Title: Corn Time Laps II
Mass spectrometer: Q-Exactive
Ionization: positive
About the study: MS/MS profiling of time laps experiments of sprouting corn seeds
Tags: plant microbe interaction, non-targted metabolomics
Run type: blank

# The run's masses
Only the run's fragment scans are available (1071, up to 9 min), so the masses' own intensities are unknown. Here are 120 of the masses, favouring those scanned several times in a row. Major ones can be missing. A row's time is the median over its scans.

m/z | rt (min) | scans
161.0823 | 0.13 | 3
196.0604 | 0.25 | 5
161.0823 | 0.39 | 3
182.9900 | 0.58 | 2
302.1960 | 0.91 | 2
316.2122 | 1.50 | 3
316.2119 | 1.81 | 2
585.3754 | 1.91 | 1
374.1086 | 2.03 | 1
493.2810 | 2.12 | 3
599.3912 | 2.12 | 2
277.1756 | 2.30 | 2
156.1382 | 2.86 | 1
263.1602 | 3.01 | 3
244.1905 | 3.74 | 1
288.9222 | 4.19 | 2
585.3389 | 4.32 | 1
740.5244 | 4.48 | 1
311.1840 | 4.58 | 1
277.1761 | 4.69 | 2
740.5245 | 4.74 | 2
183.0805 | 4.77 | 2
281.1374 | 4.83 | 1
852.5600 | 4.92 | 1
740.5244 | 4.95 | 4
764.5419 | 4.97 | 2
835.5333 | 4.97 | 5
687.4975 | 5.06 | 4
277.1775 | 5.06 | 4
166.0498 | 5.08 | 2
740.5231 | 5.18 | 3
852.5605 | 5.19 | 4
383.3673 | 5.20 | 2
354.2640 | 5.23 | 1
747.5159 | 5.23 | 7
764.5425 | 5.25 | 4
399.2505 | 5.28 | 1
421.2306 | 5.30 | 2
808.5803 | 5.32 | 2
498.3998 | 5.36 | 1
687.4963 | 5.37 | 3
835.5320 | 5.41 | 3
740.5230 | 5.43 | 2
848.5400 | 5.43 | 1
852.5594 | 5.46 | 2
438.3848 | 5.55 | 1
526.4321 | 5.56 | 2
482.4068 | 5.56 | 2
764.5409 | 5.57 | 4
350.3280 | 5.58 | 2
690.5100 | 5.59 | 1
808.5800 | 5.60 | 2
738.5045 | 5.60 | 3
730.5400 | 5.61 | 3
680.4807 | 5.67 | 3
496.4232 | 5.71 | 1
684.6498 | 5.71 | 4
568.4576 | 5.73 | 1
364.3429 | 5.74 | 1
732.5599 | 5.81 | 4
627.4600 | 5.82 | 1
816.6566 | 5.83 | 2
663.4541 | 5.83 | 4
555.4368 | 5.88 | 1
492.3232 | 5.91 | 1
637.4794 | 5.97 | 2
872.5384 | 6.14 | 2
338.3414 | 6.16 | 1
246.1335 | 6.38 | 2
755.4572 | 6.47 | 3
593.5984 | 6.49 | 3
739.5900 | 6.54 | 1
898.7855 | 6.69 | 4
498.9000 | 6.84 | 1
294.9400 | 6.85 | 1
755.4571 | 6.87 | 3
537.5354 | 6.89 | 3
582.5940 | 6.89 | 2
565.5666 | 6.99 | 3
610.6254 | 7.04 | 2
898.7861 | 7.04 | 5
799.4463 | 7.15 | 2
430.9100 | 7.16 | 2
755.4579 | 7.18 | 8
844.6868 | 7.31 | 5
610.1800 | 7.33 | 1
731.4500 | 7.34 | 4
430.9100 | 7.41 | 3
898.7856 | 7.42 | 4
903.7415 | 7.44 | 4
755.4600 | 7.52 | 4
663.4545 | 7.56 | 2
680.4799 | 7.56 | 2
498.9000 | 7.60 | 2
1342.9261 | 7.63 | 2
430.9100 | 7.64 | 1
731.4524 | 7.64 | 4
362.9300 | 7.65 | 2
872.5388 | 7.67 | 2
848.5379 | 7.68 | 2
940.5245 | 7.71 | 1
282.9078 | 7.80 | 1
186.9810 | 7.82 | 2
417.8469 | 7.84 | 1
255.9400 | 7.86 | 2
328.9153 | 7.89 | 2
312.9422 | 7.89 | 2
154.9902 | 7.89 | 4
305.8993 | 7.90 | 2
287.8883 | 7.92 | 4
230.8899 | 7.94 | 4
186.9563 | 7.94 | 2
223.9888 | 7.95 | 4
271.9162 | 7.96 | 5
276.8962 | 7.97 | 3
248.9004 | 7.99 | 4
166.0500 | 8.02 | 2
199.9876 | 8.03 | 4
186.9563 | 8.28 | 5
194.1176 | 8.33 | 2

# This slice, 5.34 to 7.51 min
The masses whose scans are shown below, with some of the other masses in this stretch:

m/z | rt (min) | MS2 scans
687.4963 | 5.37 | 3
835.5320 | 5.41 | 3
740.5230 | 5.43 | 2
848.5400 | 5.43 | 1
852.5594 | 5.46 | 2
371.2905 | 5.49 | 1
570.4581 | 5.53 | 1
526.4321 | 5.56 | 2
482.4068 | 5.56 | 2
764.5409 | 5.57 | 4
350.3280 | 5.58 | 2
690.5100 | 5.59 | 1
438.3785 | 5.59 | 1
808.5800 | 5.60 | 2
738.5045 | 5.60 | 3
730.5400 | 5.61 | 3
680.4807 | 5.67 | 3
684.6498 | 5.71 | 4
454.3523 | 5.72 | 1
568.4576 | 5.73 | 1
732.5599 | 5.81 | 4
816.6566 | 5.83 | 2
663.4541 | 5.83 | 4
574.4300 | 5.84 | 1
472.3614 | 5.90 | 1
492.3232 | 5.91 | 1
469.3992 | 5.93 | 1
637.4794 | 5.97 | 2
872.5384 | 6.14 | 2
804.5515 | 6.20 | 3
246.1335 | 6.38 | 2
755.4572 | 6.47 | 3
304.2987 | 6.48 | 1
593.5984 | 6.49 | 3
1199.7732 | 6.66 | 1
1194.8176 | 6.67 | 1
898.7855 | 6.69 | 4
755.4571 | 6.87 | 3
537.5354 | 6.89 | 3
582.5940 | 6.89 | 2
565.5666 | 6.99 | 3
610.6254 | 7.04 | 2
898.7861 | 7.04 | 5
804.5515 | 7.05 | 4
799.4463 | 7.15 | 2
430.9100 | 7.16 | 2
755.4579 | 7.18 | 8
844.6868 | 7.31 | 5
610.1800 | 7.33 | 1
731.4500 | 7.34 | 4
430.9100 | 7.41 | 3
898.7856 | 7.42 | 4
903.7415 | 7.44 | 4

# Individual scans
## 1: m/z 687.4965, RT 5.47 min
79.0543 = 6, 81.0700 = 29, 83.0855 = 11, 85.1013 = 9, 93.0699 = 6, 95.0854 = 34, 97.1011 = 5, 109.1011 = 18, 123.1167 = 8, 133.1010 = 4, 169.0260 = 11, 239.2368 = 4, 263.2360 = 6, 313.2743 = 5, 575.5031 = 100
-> C38H72O8P+; most likely C38H71O8P as [M+H]+. No structure assigned.
Peak assignments: 79.0543 C6H7+; 81.0700 C6H9+; 83.0855 C6H11+; 85.1013 C6H13+; 93.0699 C7H9+; 95.0854 C7H11+; 97.1011 C7H13+; 109.1011 C8H13+; 123.1167 C9H15+; 133.1010 C10H13+; 169.0260 C4H10O5P+; 239.2368 C16H31O+; 263.2360 C18H31O+; 313.2743 C19H37O3+; 575.5031 C37H67O4+

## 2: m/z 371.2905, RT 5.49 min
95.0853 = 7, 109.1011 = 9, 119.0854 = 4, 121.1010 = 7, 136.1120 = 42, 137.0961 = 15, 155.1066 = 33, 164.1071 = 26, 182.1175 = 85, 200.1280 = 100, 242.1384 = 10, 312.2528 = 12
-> Composition C20H39N2O4+; not identified further. Likely class: Fatty Acyls.
Peak assignments: 95.0853 C7H11+; 109.1011 C8H13+; 119.0854 C9H11+; 121.1010 C9H13+; 136.1120 C9H14N+; 137.0961 C9H13O+; 155.1066 C9H15O2+; 164.1071 C10H14NO+; 182.1175 C10H16NO2+; 200.1280 C10H18NO3+; 242.1384 C12H20NO4+; 312.2528 C18H34NO3+

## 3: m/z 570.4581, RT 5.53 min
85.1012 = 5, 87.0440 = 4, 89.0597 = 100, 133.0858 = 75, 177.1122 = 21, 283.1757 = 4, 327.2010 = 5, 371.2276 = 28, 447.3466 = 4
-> C29H64NO9+; most likely C29H60O9 as [M+NH4]+. No structure assigned. Likely class: Organooxygen compounds.
Ranked candidates for C29H60O9 [M+NH4]+: CCCCCCCCCCCC(C)OCCOCCOCCOCCOCCOCCOCCOCCO 26%; CCCCCCCCCCCCCOCCOCCOCCOCCOCCOCCOCCOCCO 14%; CCCCCCCCCCC(CC)OCCOCCOCCOCCOCCOCCOCCOCCO (in silico) 4%; CCCCCCC(CCCCCC)OCCOCCOCCOCCOCCOCCOCCOCCO (in silico) 3%; something else 53%
Peak assignments: 85.1012 C6H13+; 87.0440 C4H7O2+; 89.0597 C4H9O2+; 133.0858 C6H13O3+; 177.1122 C8H17O4+; 283.1757 C12H27O7+; 327.2010 C14H31O8+; 371.2276 C16H35O9+

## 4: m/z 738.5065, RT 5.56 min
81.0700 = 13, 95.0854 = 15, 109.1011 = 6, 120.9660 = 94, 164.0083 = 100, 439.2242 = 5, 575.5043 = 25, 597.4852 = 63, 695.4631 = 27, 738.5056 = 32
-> C39H74NNaO8P+; most likely C39H74NO8P as [M+Na]+. No structure assigned. Likely class: Glycerophospholipids.
Peak assignments: 81.0700 C6H9+; 95.0854 C7H11+; 109.1011 C8H13+; 164.0083 C2H8NNaO4P+; 575.5043 C37H67O4+; 597.4852 C37H66NaO4+; 695.4631 C37H69NaO8P+; 738.5056 C39H74NNaO8P+ precursor

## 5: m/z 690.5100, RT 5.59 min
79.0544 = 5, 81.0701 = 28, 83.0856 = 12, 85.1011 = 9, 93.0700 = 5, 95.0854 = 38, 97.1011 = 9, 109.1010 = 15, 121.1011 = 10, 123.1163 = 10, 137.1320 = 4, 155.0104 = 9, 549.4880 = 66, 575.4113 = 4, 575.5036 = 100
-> Fragments are those of a phosphatidylethanolamine. Mass fits PE 32:1, C37H72NO8P, as [M+H]+.
Peak assignments: 79.0544 C6H7+; 81.0701 C6H9+; 83.0856 C6H11+; 85.1011 C6H13+; 93.0700 C7H9+; 95.0854 C7H11+; 97.1011 C7H13+; 109.1010 C8H13+; 121.1011 C9H13+; 123.1163 C9H15+; 137.1320 C10H17+; 155.0104 C3H8O5P+; 549.4880 C35H65O4+

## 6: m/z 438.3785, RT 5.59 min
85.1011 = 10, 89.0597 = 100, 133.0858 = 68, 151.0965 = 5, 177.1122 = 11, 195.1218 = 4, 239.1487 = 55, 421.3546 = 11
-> C23H52NO6+; most likely C23H48O6 as [M+NH4]+. No structure assigned. Likely class: Organooxygen compounds.
Peak assignments: 85.1011 C6H13+; 151.0965 C6H15O4+; 195.1218 C8H19O5+; 239.1487 C10H23O6+

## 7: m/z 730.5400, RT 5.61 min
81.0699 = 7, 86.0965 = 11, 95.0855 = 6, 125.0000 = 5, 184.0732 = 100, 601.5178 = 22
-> Fragments are those of a phosphatidylcholine. Mass fits PC 32:2, C40H76NO8P, as [M+H]+.
Peak assignments: 81.0699 C6H9+; 86.0965 C5H12N+; 95.0855 C7H11+; 125.0000 C2H6O4P+; 184.0732 C5H15NO4P+; 601.5178 C39H69O4+

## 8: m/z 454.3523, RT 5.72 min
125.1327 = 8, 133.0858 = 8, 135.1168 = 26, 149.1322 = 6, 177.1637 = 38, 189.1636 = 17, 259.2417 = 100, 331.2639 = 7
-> Composition C26H48NO5+; not identified further.
Peak assignments: 125.1327 C9H17+; 135.1168 C10H15+; 149.1322 C11H17+; 177.1637 C13H21+; 189.1636 C14H21+; 259.2417 C19H31+

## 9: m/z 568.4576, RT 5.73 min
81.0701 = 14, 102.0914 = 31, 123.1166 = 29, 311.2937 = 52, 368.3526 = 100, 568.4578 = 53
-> C33H62NO6+; most likely C33H61NO6 as [M+H]+. No structure assigned. Likely class: Fatty Acyls.
Ranked candidates for C33H61NO6 [M+H]+: CCCCCCCCCCCCCCCCCC(=O)OCCN1C(C)(C)CC(OC(=O)CCC(=O)O)CC1(C)C (in silico) 22%; something else 78%
Peak assignments: 81.0701 C6H9+; 102.0914 C5H12NO+; 123.1166 C9H15+; 311.2937 C20H39O2+; 368.3526 C23H46NO2+; 568.4578 C33H62NO6+ precursor

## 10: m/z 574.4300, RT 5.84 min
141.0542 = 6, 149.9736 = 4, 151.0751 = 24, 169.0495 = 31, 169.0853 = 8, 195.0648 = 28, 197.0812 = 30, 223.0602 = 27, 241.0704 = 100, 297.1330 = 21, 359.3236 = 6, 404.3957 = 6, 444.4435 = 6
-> C31H60NO8+; most likely C31H56O8 as [M+NH4]+. No structure assigned.
Peak assignments: 141.0542 C7H9O3+; 151.0751 C9H11O2+; 169.0495 C8H9O4+; 169.0853 C9H13O3+; 195.0648 C10H11O4+; 197.0812 C10H13O4+; 223.0602 C11H11O5+; 241.0704 C11H13O6+; 297.1330 C15H21O6+

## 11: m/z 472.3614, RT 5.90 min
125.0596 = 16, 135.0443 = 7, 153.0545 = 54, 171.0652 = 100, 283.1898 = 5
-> C26H50NO6+; most likely C26H46O6 as [M+NH4]+. No structure assigned.
Peak assignments: 125.0596 C7H9O2+; 135.0443 C8H7O2+; 153.0545 C8H9O3+; 171.0652 C8H11O4+; 283.1898 C16H27O4+

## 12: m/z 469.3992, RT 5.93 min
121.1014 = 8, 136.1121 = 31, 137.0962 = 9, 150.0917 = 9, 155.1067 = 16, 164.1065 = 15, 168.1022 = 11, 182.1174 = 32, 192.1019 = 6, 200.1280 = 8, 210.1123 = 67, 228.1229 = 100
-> Ion C27H53N2O4+; neutral C27H52N2O4, RDBE 3; structure open.
Peak assignments: 121.1014 C9H13+; 136.1121 C9H14N+; 137.0962 C9H13O+; 150.0917 C9H12NO+; 155.1067 C9H15O2+; 164.1065 C10H14NO+; 168.1022 C9H14NO2+; 182.1174 C10H16NO2+; 192.1019 C11H14NO2+; 200.1280 C10H18NO3+; 210.1123 C11H16NO3+; 228.1229 C11H18NO4+

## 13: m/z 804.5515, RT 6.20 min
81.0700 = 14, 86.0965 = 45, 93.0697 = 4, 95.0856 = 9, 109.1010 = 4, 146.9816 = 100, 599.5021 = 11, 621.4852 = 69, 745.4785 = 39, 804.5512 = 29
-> Composition C44H80NNaO8P+; not identified further. Likely class: Glycerophospholipids.
Peak assignments: 81.0700 C6H9+; 86.0965 C5H12N+; 93.0697 C7H9+; 95.0856 C7H11+; 109.1010 C8H13+; 146.9816 C2H5NaO4P+; 745.4785 C41H71NaO8P+; 804.5512 C44H80NNaO8P+ precursor

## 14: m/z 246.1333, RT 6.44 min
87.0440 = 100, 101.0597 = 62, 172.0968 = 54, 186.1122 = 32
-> C11H20NO5+; most likely C11H19NO5 as [M+H]+. No structure assigned. Likely class: Carboxylic acids and derivatives.
Ranked candidates for C11H19NO5 [M+H]+: CCC(=O)OCCN(CCOC(C)=O)C(C)=O (in silico) 14%; CCC(=O)N(CCOC(C)=O)CCOC(C)=O (in silico) 5%; something else 81%
Peak assignments: 87.0440 C4H7O2+; 101.0597 C5H9O2+; 172.0968 C8H14NO3+; 186.1122 C9H16NO3+

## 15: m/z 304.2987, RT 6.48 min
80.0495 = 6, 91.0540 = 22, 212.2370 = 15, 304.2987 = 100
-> Composition C21H38N+; not identified further. Likely class: Benzene and substituted derivatives.
Peak assignments: 80.0495 C5H6N+; 91.0540 C7H7+; 212.2370 C14H30N+; 304.2987 C21H38N+ precursor

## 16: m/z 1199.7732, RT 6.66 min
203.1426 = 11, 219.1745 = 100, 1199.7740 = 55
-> C73H108O12, seen as [M+Na]+; assigned to Antioxidant 1010, CC(C)(C)c1cc(CCC(=O)OCC(COC(=O)CCc2cc(C(C)(C)C)c(O)c(C(C)(C)C)c2)(COC(=O)CCc2cc(C(C)(C)C)c(O)c(C(C)(C)C)c2)COC(=O)CCc2cc(C(C)(C)C)c(O)c(C(C)(C)C)c2)cc(C(C)(C)C)c1O.
Ranked candidates for C73H108O12 [M+Na]+: Antioxidant 1010, CC(C)(C)c1cc(CCC(=O)OCC(COC(=O)CCc2cc(C(C)(C)C)c(O)c(C(C)(C)C)c2)(COC(=O)CCc2cc(C(C)(C)C)c(O)c(C(C)(C)C)c2)COC(=O)CCc2cc(C(C)(C)C)c(O)c(C(C)(C)C)c2)cc(C(C)(C)C)c1O 94%; something else 6%
Peak assignments: 203.1426 C14H19O+; 219.1745 C15H23O+ (piece *Cc1cc(C(C)(C)C)c(O)c(C(C)(C)C)c1); 1199.7740 C73H108NaO12+ precursor

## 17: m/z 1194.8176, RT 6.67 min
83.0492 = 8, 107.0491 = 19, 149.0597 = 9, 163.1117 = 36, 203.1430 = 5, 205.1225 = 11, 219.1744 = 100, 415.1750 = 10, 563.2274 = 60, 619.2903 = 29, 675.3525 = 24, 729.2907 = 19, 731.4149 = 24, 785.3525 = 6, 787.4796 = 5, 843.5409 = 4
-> Appears at about the same time as scan 16, and together they fit one molecule, C73H108O12, as [M+Na]+ there and [M+NH4]+ here. Likely Antioxidant 1010, CC(C)(C)c1cc(CCC(=O)OCC(COC(=O)CCc2cc(C(C)(C)C)c(O)c(C(C)(C)C)c2)(COC(=O)CCc2cc(C(C)(C)C)c(O)c(C(C)(C)C)c2)COC(=O)CCc2cc(C(C)(C)C)c(O)c(C(C)(C)C)c2)cc(C(C)(C)C)c1O (C73H108O12, [M+NH4]+).
Ranked candidates for C73H108O12 [M+NH4]+: Antioxidant 1010, CC(C)(C)c1cc(CCC(=O)OCC(COC(=O)CCc2cc(C(C)(C)C)c(O)c(C(C)(C)C)c2)(COC(=O)CCc2cc(C(C)(C)C)c(O)c(C(C)(C)C)c2)COC(=O)CCc2cc(C(C)(C)C)c(O)c(C(C)(C)C)c2)cc(C(C)(C)C)c1O 85%; something else 15%
Peak assignments: 83.0492 C5H7O+; 107.0491 C7H7O+ hydroxybenzyl; 149.0597 C9H9O2+; 163.1117 C11H15O+; 203.1430 C14H19O+; 205.1225 C13H17O2+; 219.1744 C15H23O+ (piece *Cc1cc(C(C)(C)C)c(O)c(C(C)(C)C)c1); 415.1750 C23H27O7+; 675.3525 C40H51O9+; 729.2907 C41H45O12+; 731.4149 C44H59O9+; 785.3525 C45H53O12+; 787.4796 C48H67O9+; 843.5409 C52H75O9+

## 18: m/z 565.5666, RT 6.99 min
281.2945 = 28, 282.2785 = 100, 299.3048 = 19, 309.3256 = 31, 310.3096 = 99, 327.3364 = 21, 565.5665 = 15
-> Composition C36H73N2O2+; not identified further. Likely class: Fatty Acyls.
Peak assignments: 281.2945 C18H37N2+; 282.2785 C18H36NO+; 299.3048 C18H39N2O+; 309.3256 C20H41N2+; 310.3096 C20H40NO+; 327.3364 C20H43N2O+; 565.5665 C36H73N2O2+ precursor

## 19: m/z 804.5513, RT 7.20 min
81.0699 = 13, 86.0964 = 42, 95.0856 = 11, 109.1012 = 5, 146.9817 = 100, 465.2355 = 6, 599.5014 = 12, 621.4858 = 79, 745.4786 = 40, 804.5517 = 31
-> Composition C44H80NNaO8P+; not identified further.
Peak assignments: 81.0699 C6H9+; 86.0964 C5H12N+; 95.0856 C7H11+; 109.1012 C8H13+; 146.9817 C2H5NaO4P+; 745.4786 C41H71NaO8P+; 804.5517 C44H80NNaO8P+ precursor

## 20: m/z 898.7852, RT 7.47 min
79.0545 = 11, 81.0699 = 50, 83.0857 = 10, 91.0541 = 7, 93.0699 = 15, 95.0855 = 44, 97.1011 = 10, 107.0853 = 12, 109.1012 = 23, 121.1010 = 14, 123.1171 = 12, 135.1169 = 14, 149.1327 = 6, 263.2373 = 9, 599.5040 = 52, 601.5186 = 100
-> triacylglycerol; TG 54:5; C57H100O6; [M+NH4]+. Sum composition; the individual chains are not resolved.
Peak assignments: 79.0545 C6H7+; 81.0699 C6H9+; 83.0857 C6H11+; 91.0541 C7H7+; 93.0699 C7H9+; 95.0855 C7H11+; 97.1011 C7H13+; 107.0853 C8H11+; 109.1012 C8H13+; 121.1010 C9H13+; 123.1171 C9H15+; 135.1169 C10H15+; 149.1327 C11H17+; 263.2373 C18H31O+; 599.5040 C39H67O4+; 601.5186 C39H69O4+

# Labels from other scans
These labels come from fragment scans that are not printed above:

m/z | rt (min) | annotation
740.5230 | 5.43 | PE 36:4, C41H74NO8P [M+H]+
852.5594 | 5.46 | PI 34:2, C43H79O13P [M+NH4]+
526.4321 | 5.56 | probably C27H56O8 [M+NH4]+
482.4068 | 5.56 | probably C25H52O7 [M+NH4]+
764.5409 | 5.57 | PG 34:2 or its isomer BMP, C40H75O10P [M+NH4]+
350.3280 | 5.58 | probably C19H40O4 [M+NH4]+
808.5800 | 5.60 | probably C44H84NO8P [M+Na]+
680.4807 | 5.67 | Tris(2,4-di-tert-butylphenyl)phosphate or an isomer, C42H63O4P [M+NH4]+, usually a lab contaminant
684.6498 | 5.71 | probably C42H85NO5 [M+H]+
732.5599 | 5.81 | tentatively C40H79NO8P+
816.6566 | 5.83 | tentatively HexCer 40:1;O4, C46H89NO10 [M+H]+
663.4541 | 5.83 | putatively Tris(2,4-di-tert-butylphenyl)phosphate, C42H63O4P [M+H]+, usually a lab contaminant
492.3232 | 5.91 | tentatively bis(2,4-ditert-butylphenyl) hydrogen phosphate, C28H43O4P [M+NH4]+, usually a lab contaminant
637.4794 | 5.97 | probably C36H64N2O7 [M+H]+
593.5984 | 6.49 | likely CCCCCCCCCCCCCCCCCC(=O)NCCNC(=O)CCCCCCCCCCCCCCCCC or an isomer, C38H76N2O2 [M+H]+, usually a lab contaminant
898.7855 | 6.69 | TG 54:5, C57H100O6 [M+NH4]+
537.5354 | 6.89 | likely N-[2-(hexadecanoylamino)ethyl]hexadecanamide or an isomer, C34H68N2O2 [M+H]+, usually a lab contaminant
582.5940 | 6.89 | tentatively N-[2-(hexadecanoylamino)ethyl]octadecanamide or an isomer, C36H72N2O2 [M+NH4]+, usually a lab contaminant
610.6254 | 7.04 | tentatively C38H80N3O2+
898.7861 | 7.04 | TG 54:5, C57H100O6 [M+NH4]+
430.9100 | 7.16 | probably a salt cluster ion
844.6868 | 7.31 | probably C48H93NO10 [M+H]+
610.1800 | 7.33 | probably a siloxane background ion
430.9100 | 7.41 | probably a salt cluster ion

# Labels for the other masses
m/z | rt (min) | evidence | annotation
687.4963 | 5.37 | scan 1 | probably C38H71O8P [M+H]+
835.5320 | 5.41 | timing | probably [M+H]+ of the molecule that gives 852.5594 (PI 34:2)
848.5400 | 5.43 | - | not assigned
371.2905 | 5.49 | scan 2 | C20H39N2O4+
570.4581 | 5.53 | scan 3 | probably C29H60O9 [M+NH4]+
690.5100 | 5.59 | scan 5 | PE 32:1, C37H72NO8P [M+H]+
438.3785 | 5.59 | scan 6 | probably C23H48O6 [M+NH4]+
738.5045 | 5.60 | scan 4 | probably C39H74NO8P [M+Na]+
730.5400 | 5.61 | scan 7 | PC 32:2, C40H76NO8P [M+H]+
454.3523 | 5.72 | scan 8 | C26H48NO5+
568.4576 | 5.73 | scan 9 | probably C33H61NO6 [M+H]+
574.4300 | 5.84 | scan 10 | probably C31H56O8 [M+NH4]+
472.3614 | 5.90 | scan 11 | probably C26H46O6 [M+NH4]+
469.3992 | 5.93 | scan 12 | C27H53N2O4+
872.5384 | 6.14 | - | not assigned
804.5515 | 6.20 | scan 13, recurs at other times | C44H80NNaO8P+ (perhaps background, or a peak's tail)
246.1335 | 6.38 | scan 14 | probably C11H19NO5 [M+H]+
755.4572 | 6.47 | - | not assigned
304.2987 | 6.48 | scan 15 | C21H38N+
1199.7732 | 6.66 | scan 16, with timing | probably [M+Na]+ of the molecule that gives 1194.8176 (likely Antioxidant 1010), usually a lab contaminant
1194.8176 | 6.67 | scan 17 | likely Antioxidant 1010, C73H108O12 [M+NH4]+, usually a lab contaminant
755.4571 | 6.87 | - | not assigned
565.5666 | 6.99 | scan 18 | C36H73N2O2+
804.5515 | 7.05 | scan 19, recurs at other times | C44H80NNaO8P+ (perhaps background, or a peak's tail)
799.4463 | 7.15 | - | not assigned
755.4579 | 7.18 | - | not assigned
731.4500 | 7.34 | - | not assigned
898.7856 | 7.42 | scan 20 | TG 54:5, C57H100O6 [M+NH4]+
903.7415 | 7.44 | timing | probably [M+Na]+ of the molecule that gives 898.7856 (TG 54:5)

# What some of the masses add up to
- At 5.46 min, 2 masses probably come from one molecule, PI 34:2 (C43H79O13P): 852.5594 [M+NH4]+ and 835.5320 [M+H]+.
- At 6.67 min, 2 masses probably come from one molecule, likely Antioxidant 1010 (C73H108O12), usually a lab contaminant: 1194.8176 [M+NH4]+ and 1199.7732 [M+Na]+.
- At 7.42 min, 2 masses probably come from one molecule, TG 54:5 (C57H100O6): 898.7856 [M+NH4]+ and 903.7415 [M+Na]+.